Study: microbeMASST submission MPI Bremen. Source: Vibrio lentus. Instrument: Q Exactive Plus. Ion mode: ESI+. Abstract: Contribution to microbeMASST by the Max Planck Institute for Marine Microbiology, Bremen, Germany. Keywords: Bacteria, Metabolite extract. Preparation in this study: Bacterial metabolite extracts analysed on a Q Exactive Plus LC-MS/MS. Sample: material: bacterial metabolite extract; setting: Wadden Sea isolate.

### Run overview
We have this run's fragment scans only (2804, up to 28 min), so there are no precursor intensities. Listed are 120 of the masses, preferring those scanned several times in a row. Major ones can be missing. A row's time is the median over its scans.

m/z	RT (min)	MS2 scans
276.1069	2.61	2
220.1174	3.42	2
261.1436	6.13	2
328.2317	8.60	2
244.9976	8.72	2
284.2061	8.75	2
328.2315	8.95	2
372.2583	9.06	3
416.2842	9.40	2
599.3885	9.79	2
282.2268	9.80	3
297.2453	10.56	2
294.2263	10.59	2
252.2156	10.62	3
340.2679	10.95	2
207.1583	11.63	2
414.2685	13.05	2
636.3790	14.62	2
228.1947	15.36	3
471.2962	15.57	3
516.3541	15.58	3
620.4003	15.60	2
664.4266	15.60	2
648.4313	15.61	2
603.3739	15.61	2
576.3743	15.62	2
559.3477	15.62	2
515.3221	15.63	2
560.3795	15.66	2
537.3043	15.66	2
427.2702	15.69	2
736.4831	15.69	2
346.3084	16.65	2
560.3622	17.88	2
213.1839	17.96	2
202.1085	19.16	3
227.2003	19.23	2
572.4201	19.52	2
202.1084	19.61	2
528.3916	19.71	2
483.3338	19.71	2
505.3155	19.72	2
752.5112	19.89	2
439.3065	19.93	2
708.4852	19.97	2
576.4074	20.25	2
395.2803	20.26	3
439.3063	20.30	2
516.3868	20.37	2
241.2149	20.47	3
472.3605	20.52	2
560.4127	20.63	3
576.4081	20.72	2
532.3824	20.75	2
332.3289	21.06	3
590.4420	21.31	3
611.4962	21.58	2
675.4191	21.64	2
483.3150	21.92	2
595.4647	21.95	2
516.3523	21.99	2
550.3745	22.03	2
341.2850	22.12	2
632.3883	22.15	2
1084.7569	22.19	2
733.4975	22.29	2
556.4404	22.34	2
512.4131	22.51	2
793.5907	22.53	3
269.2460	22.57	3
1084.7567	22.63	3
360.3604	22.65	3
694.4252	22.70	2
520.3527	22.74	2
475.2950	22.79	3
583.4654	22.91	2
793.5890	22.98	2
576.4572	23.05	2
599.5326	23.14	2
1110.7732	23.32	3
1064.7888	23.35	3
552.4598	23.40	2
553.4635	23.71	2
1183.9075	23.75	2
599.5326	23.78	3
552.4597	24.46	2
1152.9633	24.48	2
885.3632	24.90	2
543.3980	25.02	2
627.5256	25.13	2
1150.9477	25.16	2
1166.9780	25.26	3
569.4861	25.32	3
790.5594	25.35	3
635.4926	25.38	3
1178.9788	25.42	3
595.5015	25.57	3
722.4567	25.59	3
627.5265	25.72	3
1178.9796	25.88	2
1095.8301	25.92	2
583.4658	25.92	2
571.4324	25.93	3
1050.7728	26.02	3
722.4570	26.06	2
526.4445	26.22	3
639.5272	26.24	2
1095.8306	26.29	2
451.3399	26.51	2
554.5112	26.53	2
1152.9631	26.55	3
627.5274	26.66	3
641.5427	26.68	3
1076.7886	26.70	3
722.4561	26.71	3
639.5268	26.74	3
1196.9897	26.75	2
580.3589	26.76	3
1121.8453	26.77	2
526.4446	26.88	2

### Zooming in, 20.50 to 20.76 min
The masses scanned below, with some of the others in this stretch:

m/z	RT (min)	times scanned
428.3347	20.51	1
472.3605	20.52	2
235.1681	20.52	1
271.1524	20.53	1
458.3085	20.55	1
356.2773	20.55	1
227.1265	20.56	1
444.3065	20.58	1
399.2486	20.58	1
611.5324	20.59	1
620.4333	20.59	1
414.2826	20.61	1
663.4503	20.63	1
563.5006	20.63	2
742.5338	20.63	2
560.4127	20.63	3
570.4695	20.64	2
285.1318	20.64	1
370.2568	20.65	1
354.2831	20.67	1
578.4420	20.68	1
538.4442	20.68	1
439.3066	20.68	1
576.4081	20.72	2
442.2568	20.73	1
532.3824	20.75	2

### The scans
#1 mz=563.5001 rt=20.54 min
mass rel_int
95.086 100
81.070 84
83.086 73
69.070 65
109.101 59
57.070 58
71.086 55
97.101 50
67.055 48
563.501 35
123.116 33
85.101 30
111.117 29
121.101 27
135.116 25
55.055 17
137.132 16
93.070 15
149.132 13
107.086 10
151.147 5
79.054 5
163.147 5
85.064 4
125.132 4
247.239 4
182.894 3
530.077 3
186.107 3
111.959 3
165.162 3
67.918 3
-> Ion formula C36H67O4+; adduct and structure open. Estimated probability 0.99. Likely class: Glycerolipids.
Annotated peaks: 55.055 = C4H7+ | 57.070 = C4H9+ | 67.055 = C5H7+ | 69.070 = C5H9+ | 71.086 = C5H11+ | 79.054 = C6H7+ | 81.070 = C6H9+ | 83.086 = C6H11+ | 85.064 = C5H9O+ | 85.101 = C6H13+ | 93.070 = C7H9+ | 95.086 = C7H11+ | 97.101 = C7H13+ | 107.086 = C8H11+ | 109.101 = C8H13+ | 111.117 = C8H15+ | 121.101 = C9H13+ | 123.116 = C9H15+ | 135.116 = C10H15+ | 137.132 = C10H17+ | 149.132 = C11H17+ | 151.147 = C11H19+ | 163.147 = C12H19+ | 563.501 = precursor

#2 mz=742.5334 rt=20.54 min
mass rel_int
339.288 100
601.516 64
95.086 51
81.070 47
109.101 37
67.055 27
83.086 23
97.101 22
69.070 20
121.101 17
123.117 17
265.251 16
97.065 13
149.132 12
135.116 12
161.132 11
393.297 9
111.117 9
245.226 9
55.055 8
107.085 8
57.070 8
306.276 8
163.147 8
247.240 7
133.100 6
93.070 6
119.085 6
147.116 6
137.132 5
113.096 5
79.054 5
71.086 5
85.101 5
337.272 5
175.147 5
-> Fragments are those of a phosphatidylethanolamine. Mass fits PE 36:3, C41H76NO8P, as [M+H]+.
Annotated peaks: 55.055 = C4H7+ | 57.070 = C4H9+ | 67.055 = C5H7+ | 69.070 = C5H9+ | 71.086 = C5H11+ | 79.054 = C6H7+ | 81.070 = C6H9+ | 83.086 = C6H11+ | 85.101 = C6H13+ | 93.070 = C7H9+ | 95.086 = C7H11+ | 97.065 = C6H9O+ | 97.101 = C7H13+ | 107.085 = C8H11+ | 109.101 = C8H13+ | 111.117 = C8H15+ | 113.096 = C7H13O+ | 119.085 = C9H11+ | 121.101 = C9H13+ | 123.117 = C9H15+ | 133.100 = C10H13+ | 135.116 = C10H15+ | 137.132 = C10H17+ | 147.116 = C11H15+ | 149.132 = C11H17+ | 161.132 = C12H17+ | 163.147 = C12H19+ | 175.147 = C13H19+ | 245.226 = C18H29+ | 265.251 = C18H33O+ | 339.288 = C21H39O3+ | 601.516 = C39H69O4+ (C2H8NO4P lost)

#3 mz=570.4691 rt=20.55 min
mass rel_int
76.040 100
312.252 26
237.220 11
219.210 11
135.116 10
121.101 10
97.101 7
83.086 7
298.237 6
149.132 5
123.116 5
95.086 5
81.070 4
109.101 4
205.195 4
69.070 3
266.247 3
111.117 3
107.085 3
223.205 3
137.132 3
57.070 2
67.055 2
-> Likely formula C33H63NO6 ([M+H]+, ion C33H64NO6+). Estimated probability 0.80. Likely class: Carboxylic acids and derivatives.
Annotated peaks: 76.040 = C2H6NO2+ | 81.070 = C6H9+ | 83.086 = C6H11+ | 95.086 = C7H11+ | 97.101 = C7H13+ | 121.101 = C9H13+ | 123.116 = C9H15+ | 135.116 = C10H15+ | 149.132 = C11H17+ | 219.210 = C16H27+ | 237.220 = C16H29O+ | 298.237 = C17H32NO3+ | 312.252 = C18H34NO3+

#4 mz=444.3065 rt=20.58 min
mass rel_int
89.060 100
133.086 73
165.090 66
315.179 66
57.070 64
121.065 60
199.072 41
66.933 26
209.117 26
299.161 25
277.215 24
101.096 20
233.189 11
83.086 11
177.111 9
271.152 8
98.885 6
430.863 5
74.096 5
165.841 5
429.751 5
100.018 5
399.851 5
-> By mass alone: 133.086 C6H13O3+, 121.065 C8H9O+, 101.096 C6H13O+, 89.060 C4H9O2+, 83.086 C6H11+, 74.096 C4H12N+.

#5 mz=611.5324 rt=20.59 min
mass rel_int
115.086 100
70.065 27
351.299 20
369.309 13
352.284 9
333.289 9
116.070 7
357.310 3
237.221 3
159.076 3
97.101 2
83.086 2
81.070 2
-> Likely formula C36H70N2O5 ([M+H]+, ion C36H71N2O5+). Estimated probability 0.96. Likely class: Carboxylic acids and derivatives.
Annotated peaks: 70.065 = C4H8N+ | 115.086 = C5H11N2O+ | 116.070 = C5H10NO2+ | 333.289 = C21H37N2O+ | 351.299 = C21H39N2O2+ | 352.284 = C21H38NO3+
Structure candidates for C36H70N2O5 [M+H]+, most likely first: CCCCCCCCCCCCCC(CC(=O)NC(CCCN)C(=O)O)OC(=O)CCCCCCCCCCCC(C)C (in silico) 8% | CCCCCCCCCCCCCCC(=O)OC(CCCCCCCCCCCCC)CC(=O)NC(CCCN)C(=O)O (in silico) 3% | CC(C)CCCCCCCCCCCC(=O)OC(CCCCCCCCCCC(C)C)CC(=O)NC(CCCN)C(=O)O (in silico) 3% | something else 86%

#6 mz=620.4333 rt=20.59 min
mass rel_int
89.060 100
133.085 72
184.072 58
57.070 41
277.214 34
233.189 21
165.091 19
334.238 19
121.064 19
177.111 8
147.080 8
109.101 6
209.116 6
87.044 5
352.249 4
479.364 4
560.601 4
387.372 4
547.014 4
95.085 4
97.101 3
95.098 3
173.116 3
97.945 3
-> By mass alone: 133.085 C6H13O3+, 121.064 C8H9O+, 109.101 C8H13+, 89.060 C4H9O2+, 87.044 C4H7O2+, 57.070 C4H9+.

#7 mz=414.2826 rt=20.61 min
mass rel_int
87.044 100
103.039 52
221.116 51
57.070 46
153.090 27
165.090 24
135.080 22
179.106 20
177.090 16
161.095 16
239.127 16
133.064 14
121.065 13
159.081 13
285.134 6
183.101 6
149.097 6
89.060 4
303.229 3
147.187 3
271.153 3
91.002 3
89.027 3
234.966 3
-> Likely formula C22H36O6 ([M+NH4]+, ion C22H40NO6+). Estimated probability 0.89.
Annotated peaks: 57.070 = C4H9+ | 87.044 = C4H7O2+ | 103.039 = C4H7O3+ | 121.065 = C8H9O+ | 133.064 = C9H9O+ | 135.080 = C9H11O+ | 153.090 = C9H13O2+ | 159.081 = C11H11O+ | 161.095 = C11H13O+ | 165.090 = C10H13O2+ | 177.090 = C11H13O2+ | 179.106 = C11H15O2+ | 183.101 = C10H15O3+ | 221.116 = C13H17O3+ | 239.127 = C13H19O4+ (C9H21NO2 lost) | 285.134 = C14H21O6+ (C8H19N lost)

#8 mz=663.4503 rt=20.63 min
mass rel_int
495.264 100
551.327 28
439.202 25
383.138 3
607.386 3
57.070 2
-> [M+H]+ of Tris(2,4-di-tert-butylphenyl)phosphate (C42H63O4P); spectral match. CC(C)(C)c1ccc(OP(=O)(Oc2ccc(C(C)(C)C)cc2C(C)(C)C)Oc2ccc(C(C)(C)C)cc2C(C)(C)C)c(C(C)(C)C)c1. Class: Organic acids and derivatives > Organic phosphoric acids and derivatives.
Annotated peaks: 439.202 = C26H32O4P+ | 495.264 = C30H40O4P+ (C12H24 lost) | 551.327 = C34H48O4P+ (C8H16 lost)

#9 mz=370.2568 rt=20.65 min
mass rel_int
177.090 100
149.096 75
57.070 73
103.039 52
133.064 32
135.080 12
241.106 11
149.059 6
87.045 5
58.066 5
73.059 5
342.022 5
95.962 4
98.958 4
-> Likely formula C20H32O5 ([M+NH4]+, ion C20H36NO5+). Estimated probability 0.82.
Annotated peaks: 57.070 = C4H9+ | 87.045 = C4H7O2+ | 103.039 = C4H7O3+ | 133.064 = C9H9O+ | 135.080 = C9H11O+ | 149.059 = C9H9O2+ | 149.096 = C10H13O+ | 177.090 = C11H13O2+ | 241.106 = C12H17O5+ (C8H19N lost)
Structure candidates for C20H32O5 [M+NH4]+, most likely first: CC(C)(C)CC(C)(C)c1ccc(OCCOCCOCC(=O)O)cc1 (in silico) 13% | CCCCCC(C)(C)c1ccc(OCCOCCOCC(=O)O)cc1 10% | 2-[2-[2-(4-octylphenoxy)ethoxy]ethoxy]acetic acid, CCCCCCCCc1ccc(OCCOCCOCC(=O)O)cc1 3% | something else 74%

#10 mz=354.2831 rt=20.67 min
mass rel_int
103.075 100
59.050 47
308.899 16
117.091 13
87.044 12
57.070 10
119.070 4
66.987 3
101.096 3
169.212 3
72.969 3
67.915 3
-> Likely formula C17H36O6 ([M+NH4]+, ion C17H40NO6+). Estimated probability 0.92. Likely class: Organooxygen compounds.
Annotated peaks: 57.070 = C4H9+ | 59.050 = C3H7O+ | 87.044 = C4H7O2+ | 103.075 = C5H11O2+ | 117.091 = C6H13O2+
Structure candidates for C17H36O6 [M+NH4]+, most likely first: CCCCOCCOCCOCOCCOCCOCCCC 33% | something else 67%

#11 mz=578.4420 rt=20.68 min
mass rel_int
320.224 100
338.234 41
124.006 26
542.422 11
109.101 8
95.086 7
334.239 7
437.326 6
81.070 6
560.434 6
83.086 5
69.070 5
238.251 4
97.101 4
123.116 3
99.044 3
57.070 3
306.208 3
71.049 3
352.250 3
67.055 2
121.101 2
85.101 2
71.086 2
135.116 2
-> Likely formula C31H63NO6S ([M+H]+, ion C31H64NO6S+). Estimated probability 0.99. Likely class: Fatty Acyls.
Annotated peaks: 69.070 = C5H9+ | 81.070 = C6H9+ | 83.086 = C6H11+ | 95.086 = C7H11+ | 109.101 = C8H13+ | 124.006 = C2H6NO3S+ | 320.224 = C16H34NO3S+ | 334.239 = C17H36NO3S+ | 338.234 = C16H36NO4S+ | 542.422 = C31H60NO4S+ (2 H2O lost) | 560.434 = C31H62NO5S+ (H2O lost)
Structure candidates for C31H63NO6S [M+H]+, most likely first: CCCCCCCCCCCCCC(O)C(=O)NC(CS(=O)(=O)O)C(O)CCCCCCCCCCCCC 12% | CC(C)CCCCCCCCCCC(O)C(=O)NC(CS(=O)(=O)O)C(O)CCCCCCCCCCC(C)C (in silico) 8% | something else 80%

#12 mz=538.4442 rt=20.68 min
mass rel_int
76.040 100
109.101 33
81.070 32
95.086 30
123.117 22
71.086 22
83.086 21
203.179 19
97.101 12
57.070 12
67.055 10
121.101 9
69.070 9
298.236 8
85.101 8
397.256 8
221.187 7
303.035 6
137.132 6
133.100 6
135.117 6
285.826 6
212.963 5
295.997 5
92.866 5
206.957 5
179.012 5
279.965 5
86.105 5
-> Likely formula C32H59NO5 ([M+H]+, ion C32H60NO5+). Estimated probability 0.98. Likely class: Carboxylic acids and derivatives.
Annotated peaks: 57.070 = C4H9+ | 67.055 = C5H7+ | 69.070 = C5H9+ | 71.086 = C5H11+ | 76.040 = C2H6NO2+ | 81.070 = C6H9+ | 83.086 = C6H11+ | 85.101 = C6H13+ | 95.086 = C7H11+ | 97.101 = C7H13+ | 109.101 = C8H13+ | 121.101 = C9H13+ | 123.117 = C9H15+ | 133.100 = C10H13+ | 135.117 = C10H15+ | 137.132 = C10H17+ | 203.179 = C15H23+ | 298.236 = C17H32NO3+
Structure candidates for C32H59NO5 [M+H]+, most likely first: CCCCCC=CC(CCCCCCC(=O)NCC(=O)O)OC(=O)CCCCCCCCCCCCCC 24% | CC(C)CCCCCCCC=CCCC(=O)OC(CCCCCCCCCC(C)C)CC(=O)NCC(=O)O (in silico) 5% | something else 71%

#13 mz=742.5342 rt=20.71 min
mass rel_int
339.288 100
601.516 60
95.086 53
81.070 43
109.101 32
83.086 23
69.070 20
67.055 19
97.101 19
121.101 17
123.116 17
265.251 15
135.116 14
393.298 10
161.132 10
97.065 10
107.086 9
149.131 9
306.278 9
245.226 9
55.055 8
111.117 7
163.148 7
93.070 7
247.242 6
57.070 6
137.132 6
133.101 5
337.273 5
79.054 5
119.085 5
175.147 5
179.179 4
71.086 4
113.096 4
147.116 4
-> PE 36:3, C41H76NO8P, [M+H]+; phosphatidylethanolamine by its class-specific fragments. Only the total of carbons and double bonds is known.
Annotated peaks: 55.055 = C4H7+ | 57.070 = C4H9+ | 67.055 = C5H7+ | 69.070 = C5H9+ | 71.086 = C5H11+ | 79.054 = C6H7+ | 81.070 = C6H9+ | 83.086 = C6H11+ | 93.070 = C7H9+ | 95.086 = C7H11+ | 97.065 = C6H9O+ | 97.101 = C7H13+ | 107.086 = C8H11+ | 109.101 = C8H13+ | 111.117 = C8H15+ | 113.096 = C7H13O+ | 119.085 = C9H11+ | 121.101 = C9H13+ | 123.116 = C9H15+ | 133.101 = C10H13+ | 135.116 = C10H15+ | 137.132 = C10H17+ | 149.131 = C11H17+ | 161.132 = C12H17+ | 163.148 = C12H19+ | 175.147 = C13H19+ | 179.179 = C13H23+ | 245.226 = C18H29+ | 247.242 = C18H31+ | 265.251 = C18H33O+ | 306.278 = C20H36NO+ | 337.273 = C21H37O3+ | 339.288 = C21H39O3+ | 393.298 = C24H41O4+ | 601.516 = C39H69O4+ (C2H8NO4P lost)

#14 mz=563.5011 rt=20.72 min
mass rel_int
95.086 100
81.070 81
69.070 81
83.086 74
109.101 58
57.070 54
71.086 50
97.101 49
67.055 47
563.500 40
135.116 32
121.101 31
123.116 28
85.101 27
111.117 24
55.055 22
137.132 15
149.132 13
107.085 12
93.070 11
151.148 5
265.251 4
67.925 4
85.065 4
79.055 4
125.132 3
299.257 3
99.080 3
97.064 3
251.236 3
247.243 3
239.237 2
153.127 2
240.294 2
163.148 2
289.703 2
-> Ion formula C36H67O4+; adduct and structure open. Estimated probability 0.99. Likely class: Glycerolipids.
Annotated peaks: 55.055 = C4H7+ | 57.070 = C4H9+ | 67.055 = C5H7+ | 69.070 = C5H9+ | 71.086 = C5H11+ | 81.070 = C6H9+ | 83.086 = C6H11+ | 85.101 = C6H13+ | 93.070 = C7H9+ | 95.086 = C7H11+ | 97.101 = C7H13+ | 107.085 = C8H11+ | 109.101 = C8H13+ | 111.117 = C8H15+ | 121.101 = C9H13+ | 123.116 = C9H15+ | 135.116 = C10H15+ | 137.132 = C10H17+ | 149.132 = C11H17+ | 151.148 = C11H19+ | 265.251 = C18H33O+ | 563.500 = precursor

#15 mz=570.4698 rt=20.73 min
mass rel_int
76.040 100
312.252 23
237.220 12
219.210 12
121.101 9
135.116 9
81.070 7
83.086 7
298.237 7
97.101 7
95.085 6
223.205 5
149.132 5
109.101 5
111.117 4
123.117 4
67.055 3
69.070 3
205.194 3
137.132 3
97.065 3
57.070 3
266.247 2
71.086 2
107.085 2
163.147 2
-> Best ion formula, uncertain: C33H64NO6+. Estimated probability 0.80. Likely class: Carboxylic acids and derivatives.
Annotated peaks: 76.040 = C2H6NO2+ | 81.070 = C6H9+ | 83.086 = C6H11+ | 95.085 = C7H11+ | 97.101 = C7H13+ | 109.101 = C8H13+ | 121.101 = C9H13+ | 135.116 = C10H15+ | 149.132 = C11H17+ | 219.210 = C16H27+ | 223.205 = C15H27O+ | 237.220 = C16H29O+ | 298.237 = C17H32NO3+ | 312.252 = C18H34NO3+

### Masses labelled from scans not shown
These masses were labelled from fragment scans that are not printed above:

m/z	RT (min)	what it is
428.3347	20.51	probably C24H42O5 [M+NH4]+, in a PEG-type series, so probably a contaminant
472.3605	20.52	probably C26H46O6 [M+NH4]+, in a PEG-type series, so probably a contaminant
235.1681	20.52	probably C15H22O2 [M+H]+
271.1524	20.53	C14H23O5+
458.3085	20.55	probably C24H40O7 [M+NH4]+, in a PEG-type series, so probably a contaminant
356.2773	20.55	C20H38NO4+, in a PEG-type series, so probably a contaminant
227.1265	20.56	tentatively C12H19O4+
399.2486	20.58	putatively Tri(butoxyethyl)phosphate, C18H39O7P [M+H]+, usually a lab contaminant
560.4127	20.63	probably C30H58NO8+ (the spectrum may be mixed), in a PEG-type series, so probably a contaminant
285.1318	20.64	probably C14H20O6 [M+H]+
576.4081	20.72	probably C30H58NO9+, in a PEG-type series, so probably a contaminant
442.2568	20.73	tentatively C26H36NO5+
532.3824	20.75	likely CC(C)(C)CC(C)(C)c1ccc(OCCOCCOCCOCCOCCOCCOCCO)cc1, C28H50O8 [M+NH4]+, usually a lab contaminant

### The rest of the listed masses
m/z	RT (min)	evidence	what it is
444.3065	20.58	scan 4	no label
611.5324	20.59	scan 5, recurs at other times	probably C36H70N2O5 [M+H]+ (perhaps background, or a peak's tail)
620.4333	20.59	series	likely an ethoxylated polymer, one of a series with steps of C2H4O
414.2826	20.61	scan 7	probably C22H36O6 [M+NH4]+, in a PEG-type series, so probably a contaminant
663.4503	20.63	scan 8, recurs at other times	putatively Tris(2,4-di-tert-butylphenyl)phosphate, C42H63O4P [M+H]+, usually a lab contaminant (perhaps background, or a peak's tail)
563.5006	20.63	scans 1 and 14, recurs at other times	C36H67O4+ (perhaps background, or a peak's tail)
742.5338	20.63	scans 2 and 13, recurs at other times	PE 36:3, C41H76NO8P [M+H]+ (perhaps background, or a peak's tail)
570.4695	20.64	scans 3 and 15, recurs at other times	probably C33H63NO6 [M+H]+ (perhaps background, or a peak's tail)
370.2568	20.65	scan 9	probably C20H32O5 [M+NH4]+, in a PEG-type series, so probably a contaminant
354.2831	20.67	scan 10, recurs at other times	probably C17H36O6 [M+NH4]+ (perhaps background, or a peak's tail)
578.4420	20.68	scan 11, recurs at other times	probably C31H63NO6S [M+H]+ (perhaps background, or a peak's tail)
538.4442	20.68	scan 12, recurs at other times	probably C32H59NO5 [M+H]+ (perhaps background, or a peak's tail)
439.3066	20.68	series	likely an ethoxylated polymer, one of a series with steps of C2H4O